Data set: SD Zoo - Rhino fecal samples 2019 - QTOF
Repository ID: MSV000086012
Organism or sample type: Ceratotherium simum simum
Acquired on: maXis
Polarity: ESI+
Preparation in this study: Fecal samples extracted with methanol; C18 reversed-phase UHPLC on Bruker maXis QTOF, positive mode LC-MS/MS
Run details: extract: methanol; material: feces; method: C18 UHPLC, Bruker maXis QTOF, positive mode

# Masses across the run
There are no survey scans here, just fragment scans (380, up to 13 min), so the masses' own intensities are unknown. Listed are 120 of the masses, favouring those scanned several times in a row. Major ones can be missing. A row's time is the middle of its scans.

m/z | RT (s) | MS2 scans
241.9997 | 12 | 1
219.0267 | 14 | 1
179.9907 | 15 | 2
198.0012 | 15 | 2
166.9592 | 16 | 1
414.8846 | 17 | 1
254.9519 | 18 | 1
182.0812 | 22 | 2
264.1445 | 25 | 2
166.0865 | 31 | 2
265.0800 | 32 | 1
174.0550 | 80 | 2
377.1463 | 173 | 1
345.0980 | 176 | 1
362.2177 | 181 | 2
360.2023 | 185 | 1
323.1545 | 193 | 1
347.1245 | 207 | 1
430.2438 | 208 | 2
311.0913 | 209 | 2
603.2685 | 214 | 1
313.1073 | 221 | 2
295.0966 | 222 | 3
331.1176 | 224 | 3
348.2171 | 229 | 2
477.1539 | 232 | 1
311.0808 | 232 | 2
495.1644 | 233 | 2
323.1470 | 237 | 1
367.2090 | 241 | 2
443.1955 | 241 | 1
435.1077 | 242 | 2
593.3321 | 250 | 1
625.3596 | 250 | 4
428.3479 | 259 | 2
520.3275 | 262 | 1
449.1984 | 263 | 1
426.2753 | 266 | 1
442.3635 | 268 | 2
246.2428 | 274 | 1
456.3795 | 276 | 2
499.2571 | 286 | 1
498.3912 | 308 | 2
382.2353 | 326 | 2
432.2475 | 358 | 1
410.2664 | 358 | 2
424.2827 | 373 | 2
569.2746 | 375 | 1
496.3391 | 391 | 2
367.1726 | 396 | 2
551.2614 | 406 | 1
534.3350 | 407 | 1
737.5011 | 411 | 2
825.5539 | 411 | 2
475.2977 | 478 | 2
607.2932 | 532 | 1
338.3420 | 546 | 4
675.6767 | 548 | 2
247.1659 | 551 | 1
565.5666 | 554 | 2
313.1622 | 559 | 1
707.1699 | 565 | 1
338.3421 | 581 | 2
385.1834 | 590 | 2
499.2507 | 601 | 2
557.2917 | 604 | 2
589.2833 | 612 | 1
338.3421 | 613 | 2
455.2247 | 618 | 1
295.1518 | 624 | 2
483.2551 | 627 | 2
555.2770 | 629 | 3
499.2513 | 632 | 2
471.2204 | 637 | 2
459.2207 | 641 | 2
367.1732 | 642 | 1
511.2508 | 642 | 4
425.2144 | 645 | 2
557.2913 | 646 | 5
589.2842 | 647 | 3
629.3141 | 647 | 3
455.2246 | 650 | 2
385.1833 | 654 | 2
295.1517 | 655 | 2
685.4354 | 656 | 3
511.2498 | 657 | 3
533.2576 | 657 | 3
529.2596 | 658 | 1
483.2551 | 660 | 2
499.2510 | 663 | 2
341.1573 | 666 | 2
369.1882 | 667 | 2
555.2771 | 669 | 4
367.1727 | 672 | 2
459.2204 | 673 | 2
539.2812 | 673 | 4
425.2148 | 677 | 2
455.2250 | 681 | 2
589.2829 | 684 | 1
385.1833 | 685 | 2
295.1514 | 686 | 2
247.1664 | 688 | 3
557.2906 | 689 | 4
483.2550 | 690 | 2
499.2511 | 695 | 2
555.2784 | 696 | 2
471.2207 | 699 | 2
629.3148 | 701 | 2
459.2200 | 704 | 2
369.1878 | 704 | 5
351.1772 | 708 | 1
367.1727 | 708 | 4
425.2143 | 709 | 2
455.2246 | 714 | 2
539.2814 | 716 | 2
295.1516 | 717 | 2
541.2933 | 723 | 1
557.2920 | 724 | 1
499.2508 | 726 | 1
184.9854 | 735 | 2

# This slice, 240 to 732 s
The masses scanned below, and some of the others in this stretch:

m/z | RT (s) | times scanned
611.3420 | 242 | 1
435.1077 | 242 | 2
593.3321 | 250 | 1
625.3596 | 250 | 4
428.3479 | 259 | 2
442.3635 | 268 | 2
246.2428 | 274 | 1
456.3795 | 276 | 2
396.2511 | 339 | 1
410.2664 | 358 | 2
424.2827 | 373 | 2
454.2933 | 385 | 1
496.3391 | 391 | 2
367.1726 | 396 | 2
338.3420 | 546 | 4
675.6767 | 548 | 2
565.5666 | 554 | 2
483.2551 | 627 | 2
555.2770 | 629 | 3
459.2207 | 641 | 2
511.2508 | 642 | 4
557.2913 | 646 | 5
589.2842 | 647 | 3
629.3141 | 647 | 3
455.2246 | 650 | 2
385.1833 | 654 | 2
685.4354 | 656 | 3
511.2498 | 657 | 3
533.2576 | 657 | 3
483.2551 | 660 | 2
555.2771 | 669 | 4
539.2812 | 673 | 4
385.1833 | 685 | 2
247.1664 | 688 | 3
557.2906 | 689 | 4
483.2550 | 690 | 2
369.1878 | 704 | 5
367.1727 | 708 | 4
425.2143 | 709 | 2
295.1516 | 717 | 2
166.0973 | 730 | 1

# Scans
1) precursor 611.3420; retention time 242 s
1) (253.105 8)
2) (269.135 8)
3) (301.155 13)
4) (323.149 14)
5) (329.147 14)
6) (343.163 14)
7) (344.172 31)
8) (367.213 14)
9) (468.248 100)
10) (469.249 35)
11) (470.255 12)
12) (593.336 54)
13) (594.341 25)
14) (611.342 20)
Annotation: Ion C33H47N4O7+, likely [M+H]+ of C33H46N4O7; structure open. Likely class: Tetrapyrroles and derivatives.
Candidates for C33H46N4O7 [M+H]+, with the chance of each:
0.06 CCC1C(C=C2NC(Cc3[nH]c(CC4NC(=O)C(C(C)O)=C4C)c(C)c3CCC(=O)O)=C(CCC(=O)O)C2C)NC(=O)C1C
0.06 CC=C1C(O)NC(Cc2[nH]c(C=c3[nH]c(=C(O)C4NC(=O)C(C)C4CC)c(C)c3CCC(=O)O)c(CCC(=O)O)c2C)C1C
0.88 other
Annotated peaks:
m/z 611.342 C33H47N4O7+ precursor
m/z 593.336 C33H45N4O6+ (H2O lost)
m/z 468.248 C26H34N3O5+
m/z 344.172 C16H26NO7+
m/z 329.147 C13H21N4O6+
m/z 301.155 C17H21N2O3+
m/z 269.135 C9H21N2O7+

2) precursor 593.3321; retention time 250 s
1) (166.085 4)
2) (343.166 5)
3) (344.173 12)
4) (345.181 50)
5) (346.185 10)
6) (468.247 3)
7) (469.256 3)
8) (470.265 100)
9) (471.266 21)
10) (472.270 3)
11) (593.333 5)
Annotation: Ion C33H45N4O6+, likely [M+H]+ of C33H44N4O6; structure open. Likely class: Tetrapyrroles and derivatives.
Candidates for C33H44N4O6 [M+H]+, with the chance of each:
0.49 Urobilinogen, CCC1=C(C)C(Cc2[nH]c(Cc3[nH]c(CC4NC(=O)C(C)=C4CC)c(C)c3CCC(=O)O)c(CCC(=O)O)c2C)NC1=O
0.03 CCC1=C(C)C(Cc2[nH]c(Cc3[nH]c(CC4NC(=O)C(CC)=C4C)c(C)c3CCC(=O)O)c(CCC(=O)O)c2C)NC1=O
0.03 CCC=C(C)C(Cc1[nH]c(C=C2N=C(CC3NC(=O)C(C)=C3CC)C(C)=C2CCC(=O)O)c(CCC(=O)O)c1C)NC=O
0.45 other
Annotated peaks:
m/z 593.333 C33H45N4O6+ precursor
m/z 470.265 C26H36N3O5+
m/z 345.181 C19H25N2O4+
m/z 343.166 C19H23N2O4+

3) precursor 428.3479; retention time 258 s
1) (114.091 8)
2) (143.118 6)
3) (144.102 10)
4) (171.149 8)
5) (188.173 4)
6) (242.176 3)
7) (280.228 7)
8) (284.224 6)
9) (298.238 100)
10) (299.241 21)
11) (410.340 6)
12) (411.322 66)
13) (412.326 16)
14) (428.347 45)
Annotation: Ion C23H46N3O4+, likely [M+H]+ of C23H45N3O4; structure open. Likely class: Fatty Acyls.
Candidates for C23H45N3O4 [M+H]+, with the chance of each:
0.20 CC(=O)NCCCCNCCCNC(=O)CCCCCCCCCCCCC(=O)O (in silico)
0.04 CC(=O)NCCCNCCCCNC(=O)CCCCCCCCCCCCC(=O)O (in silico)
0.76 other
Annotated peaks:
m/z 428.347 C23H46N3O4+ precursor
m/z 411.322 C23H43N2O4+ (NH3 lost)
m/z 410.340 C23H44N3O3+ (H2O lost)
m/z 298.238 C17H32NO3+
m/z 284.224 C16H30NO3+
m/z 280.228 C17H30NO2+
m/z 171.149 C9H19N2O+
m/z 144.102 C7H14NO2+
m/z 143.118 C7H15N2O+
m/z 114.091 C6H12NO+

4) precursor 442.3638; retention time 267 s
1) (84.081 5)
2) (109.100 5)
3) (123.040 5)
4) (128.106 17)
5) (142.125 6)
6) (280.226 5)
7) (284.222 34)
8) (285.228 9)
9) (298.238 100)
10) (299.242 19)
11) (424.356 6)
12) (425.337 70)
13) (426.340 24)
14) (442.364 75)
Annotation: Ion C24H48N3O4+, likely [M+H]+ of C24H47N3O4; structure open. Likely class: Fatty Acyls.
Annotated peaks:
m/z 442.364 C24H48N3O4+ precursor
m/z 425.337 C24H45N2O4+ (NH3 lost)
m/z 424.356 C24H46N3O3+ (H2O lost)
m/z 298.238 C17H32NO3+
m/z 284.222 C16H30NO3+
m/z 280.226 C17H30NO2+
m/z 128.106 C7H14NO+
m/z 109.100 C8H13+
m/z 84.081 C5H10N+

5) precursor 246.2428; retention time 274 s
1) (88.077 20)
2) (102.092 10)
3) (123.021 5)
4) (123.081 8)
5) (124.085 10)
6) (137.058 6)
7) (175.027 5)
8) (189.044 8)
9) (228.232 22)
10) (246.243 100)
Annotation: Ion C14H32NO2+, likely [M+H]+ of C14H31NO2; structure open.
Candidates, with the chance of each:
0.18 Myristic acid, CCCCCCCCCCCCCC(=O)O as [M+NH4]+
0.04 2-[methyl(undecyl)amino]ethane-1,1-diol, CCCCCCCCCCCN(C)CC(O)O as [M+H]+
0.78 other
Annotated peaks:
m/z 246.243 C14H32NO2+ precursor
m/z 228.232 C14H30NO+ (H2O lost)
m/z 102.092 C5H12NO+
m/z 88.077 C4H10NO+

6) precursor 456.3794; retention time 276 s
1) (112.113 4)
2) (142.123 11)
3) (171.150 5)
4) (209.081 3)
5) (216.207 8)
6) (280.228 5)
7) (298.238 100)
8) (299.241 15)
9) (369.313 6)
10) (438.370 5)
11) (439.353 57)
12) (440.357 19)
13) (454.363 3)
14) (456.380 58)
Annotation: Ion C25H50N3O4+, likely [M+H]+ of C25H49N3O4; structure open. Likely class: Fatty Acyls.
Annotated peaks:
m/z 456.380 C25H50N3O4+ precursor
m/z 439.353 C25H47N2O4+ (NH3 lost)
m/z 438.370 C25H48N3O3+ (H2O lost)
m/z 369.313 C21H41N2O3+ (C4H9NO lost)
m/z 298.238 C17H32NO3+
m/z 280.228 C17H30NO2+
m/z 216.207 C11H26N3O+
m/z 171.150 C9H19N2O+
m/z 142.123 C8H16NO+
m/z 112.113 C7H14N+

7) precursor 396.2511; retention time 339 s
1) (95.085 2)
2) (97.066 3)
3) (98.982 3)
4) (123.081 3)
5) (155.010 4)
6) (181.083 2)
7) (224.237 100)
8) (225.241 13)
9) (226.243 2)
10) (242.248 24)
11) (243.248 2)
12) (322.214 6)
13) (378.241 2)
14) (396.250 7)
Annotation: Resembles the [M+H]+ spectrum of LPE O-16:1 (m/z 438.2979); the precursor differs by -C3H6. Ion C18H39NO6P+, neutral C18H38NO6P. Likely change: C3H6 fewer (shorter chain). The link is tentative.
Annotated peaks:
m/z 396.250 C18H39NO6P+ precursor
m/z 378.241 C18H37NO5P+ (H2O lost)
m/z 322.214 C15H33NO4P+ (C3H6O2 lost)
m/z 242.248 C15H32NO+
m/z 224.237 C15H30N+
m/z 155.010 C3H8O5P+
m/z 95.085 C7H11+

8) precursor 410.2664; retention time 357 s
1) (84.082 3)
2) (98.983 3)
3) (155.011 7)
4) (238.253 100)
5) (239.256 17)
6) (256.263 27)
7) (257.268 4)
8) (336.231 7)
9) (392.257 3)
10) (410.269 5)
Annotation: Lipid LPE O-14:1 (C19H40NO6P, [M+H]+); chains and positions are not fixed.
Annotated peaks:
m/z 410.269 C19H41NO6P+ precursor
m/z 336.231 C16H35NO4P+ (C3H6O2 lost)
m/z 256.263 C16H34NO+
m/z 238.253 C16H32N+
m/z 155.011 C3H8O5P+

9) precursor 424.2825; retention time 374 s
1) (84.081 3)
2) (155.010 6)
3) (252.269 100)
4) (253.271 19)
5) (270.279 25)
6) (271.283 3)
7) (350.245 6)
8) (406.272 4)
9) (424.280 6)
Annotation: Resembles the [M+H]+ spectrum of LPE O-16:1 (m/z 438.2979); the precursor differs by -CH2. Formula C20H42NO6P, [M+H]+. Likely change: one CH2 fewer (demethylated form or lower homolog). Treat the relationship as a lead only.
Annotated peaks:
m/z 424.280 C20H43NO6P+ precursor
m/z 406.272 C20H41NO5P+ (H2O lost)
m/z 350.245 C17H37NO4P+ (C3H6O2 lost)
m/z 270.279 C17H36NO+
m/z 252.269 C17H34N+
m/z 155.010 C3H8O5P+
m/z 84.081 C5H10N+

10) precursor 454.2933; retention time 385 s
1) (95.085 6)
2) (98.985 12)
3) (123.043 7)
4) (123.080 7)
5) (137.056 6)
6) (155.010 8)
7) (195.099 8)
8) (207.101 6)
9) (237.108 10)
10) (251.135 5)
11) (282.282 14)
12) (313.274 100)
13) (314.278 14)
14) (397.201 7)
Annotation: Level 3: LPE 16:0 | C21H44NO7P | [M+H]+. The spectrum gives chain length, not branching or attachment site.
Annotated peaks:
m/z 313.274 C19H37O3+
m/z 207.101 C12H15O3+
m/z 155.010 C3H8O5P+
m/z 123.080 C8H11O+
m/z 98.985 H4O4P+
m/z 95.085 C7H11+

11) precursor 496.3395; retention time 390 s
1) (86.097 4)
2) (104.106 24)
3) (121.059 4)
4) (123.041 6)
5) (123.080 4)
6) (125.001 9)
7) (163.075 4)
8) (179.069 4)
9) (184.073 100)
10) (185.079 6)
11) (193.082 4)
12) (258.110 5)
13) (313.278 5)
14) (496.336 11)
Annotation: lysophosphatidylcholine; LPC 16:0; C24H50NO7P; [M+H]+. Branching and the place of the chain on the backbone are not determined.
Annotated peaks:
m/z 496.336 C24H51NO7P+ precursor
m/z 258.110 C8H21NO6P+
m/z 184.073 C5H15NO4P+
m/z 163.075 C10H11O2+
m/z 125.001 C2H6O4P+
m/z 123.080 C8H11O+
m/z 86.097 C5H12N+

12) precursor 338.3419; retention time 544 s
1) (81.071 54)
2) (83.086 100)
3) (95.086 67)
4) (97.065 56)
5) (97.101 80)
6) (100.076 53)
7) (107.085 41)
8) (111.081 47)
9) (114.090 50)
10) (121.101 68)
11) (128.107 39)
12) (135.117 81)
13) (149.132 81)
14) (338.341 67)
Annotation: Composition C22H44NO+; not identified further. Likely class: Fatty Acyls.
Annotated peaks:
m/z 338.341 C22H44NO+ precursor
m/z 149.132 C11H17+
m/z 135.117 C10H15+
m/z 128.107 C7H14NO+
m/z 121.101 C9H13+
m/z 114.090 C6H12NO+
m/z 111.081 C7H11O+
m/z 107.085 C8H11+
m/z 100.076 C5H10NO+
m/z 97.101 C7H13+
m/z 97.065 C6H9O+
m/z 95.086 C7H11+
m/z 83.086 C6H11+
m/z 81.071 C6H9+

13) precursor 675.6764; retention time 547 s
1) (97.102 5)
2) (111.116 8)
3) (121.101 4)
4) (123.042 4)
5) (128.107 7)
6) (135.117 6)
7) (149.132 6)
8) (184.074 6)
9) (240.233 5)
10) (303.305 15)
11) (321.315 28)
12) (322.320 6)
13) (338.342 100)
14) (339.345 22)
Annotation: Composition C44H87N2O2+; not identified further. Likely class: Fatty Acyls.
Annotated peaks:
m/z 338.342 C22H44NO+
m/z 321.315 C22H41O+
m/z 303.305 C22H39+
m/z 240.233 C15H30NO+
m/z 149.132 C11H17+
m/z 135.117 C10H15+
m/z 128.107 C7H14NO+
m/z 121.101 C9H13+
m/z 111.116 C8H15+
m/z 97.102 C7H13+

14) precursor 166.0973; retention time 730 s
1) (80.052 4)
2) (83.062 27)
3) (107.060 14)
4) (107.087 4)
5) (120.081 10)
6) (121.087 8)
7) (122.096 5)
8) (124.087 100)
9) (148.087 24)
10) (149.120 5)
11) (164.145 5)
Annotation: Ion C8H12N3O+, likely [M+H]+ of C8H11N3O; structure open.
Annotated peaks:
m/z 148.087 C8H10N3+ (H2O lost)
m/z 124.087 C6H10N3+ (C2H2O lost)
m/z 107.060 C6H7N2+ (C2H5NO lost)
m/z 83.062 C4H7N2+ (C4H5NO lost)

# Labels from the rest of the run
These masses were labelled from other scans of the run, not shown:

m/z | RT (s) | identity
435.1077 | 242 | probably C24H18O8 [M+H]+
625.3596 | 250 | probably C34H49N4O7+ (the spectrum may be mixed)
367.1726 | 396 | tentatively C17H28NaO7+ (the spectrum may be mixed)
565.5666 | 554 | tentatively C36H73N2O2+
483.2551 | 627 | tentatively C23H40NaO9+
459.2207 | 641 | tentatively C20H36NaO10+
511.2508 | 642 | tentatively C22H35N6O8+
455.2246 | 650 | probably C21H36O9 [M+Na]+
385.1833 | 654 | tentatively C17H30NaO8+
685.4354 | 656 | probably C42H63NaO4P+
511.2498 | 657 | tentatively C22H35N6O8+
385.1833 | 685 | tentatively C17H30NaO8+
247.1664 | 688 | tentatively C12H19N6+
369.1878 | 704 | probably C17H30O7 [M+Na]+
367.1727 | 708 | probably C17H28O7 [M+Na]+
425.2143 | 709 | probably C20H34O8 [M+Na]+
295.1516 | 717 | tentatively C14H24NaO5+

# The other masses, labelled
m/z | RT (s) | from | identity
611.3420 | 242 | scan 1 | probably C33H46N4O7 [M+H]+
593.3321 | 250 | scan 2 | probably C33H44N4O6 [M+H]+
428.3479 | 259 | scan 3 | probably C23H45N3O4 [M+H]+
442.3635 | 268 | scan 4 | probably C24H47N3O4 [M+H]+
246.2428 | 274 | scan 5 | probably C14H31NO2 [M+H]+
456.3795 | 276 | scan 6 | probably C25H49N3O4 [M+H]+
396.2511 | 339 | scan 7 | probably C18H38NO6P [M+H]+
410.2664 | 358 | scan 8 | LPE O-14:1, C19H40NO6P [M+H]+
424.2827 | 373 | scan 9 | probably C20H42NO6P [M+H]+
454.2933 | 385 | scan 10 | LPE 16:0, C21H44NO7P [M+H]+
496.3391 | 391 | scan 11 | LPC 16:0, C24H50NO7P [M+H]+
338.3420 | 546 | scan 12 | C22H44NO+
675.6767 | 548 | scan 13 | C44H87N2O2+
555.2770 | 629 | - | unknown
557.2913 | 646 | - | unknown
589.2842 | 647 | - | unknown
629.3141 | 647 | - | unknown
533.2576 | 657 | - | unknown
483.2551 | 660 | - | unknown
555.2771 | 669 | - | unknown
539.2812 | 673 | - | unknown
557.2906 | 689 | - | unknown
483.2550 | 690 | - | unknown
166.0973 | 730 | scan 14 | probably C8H11N3O [M+H]+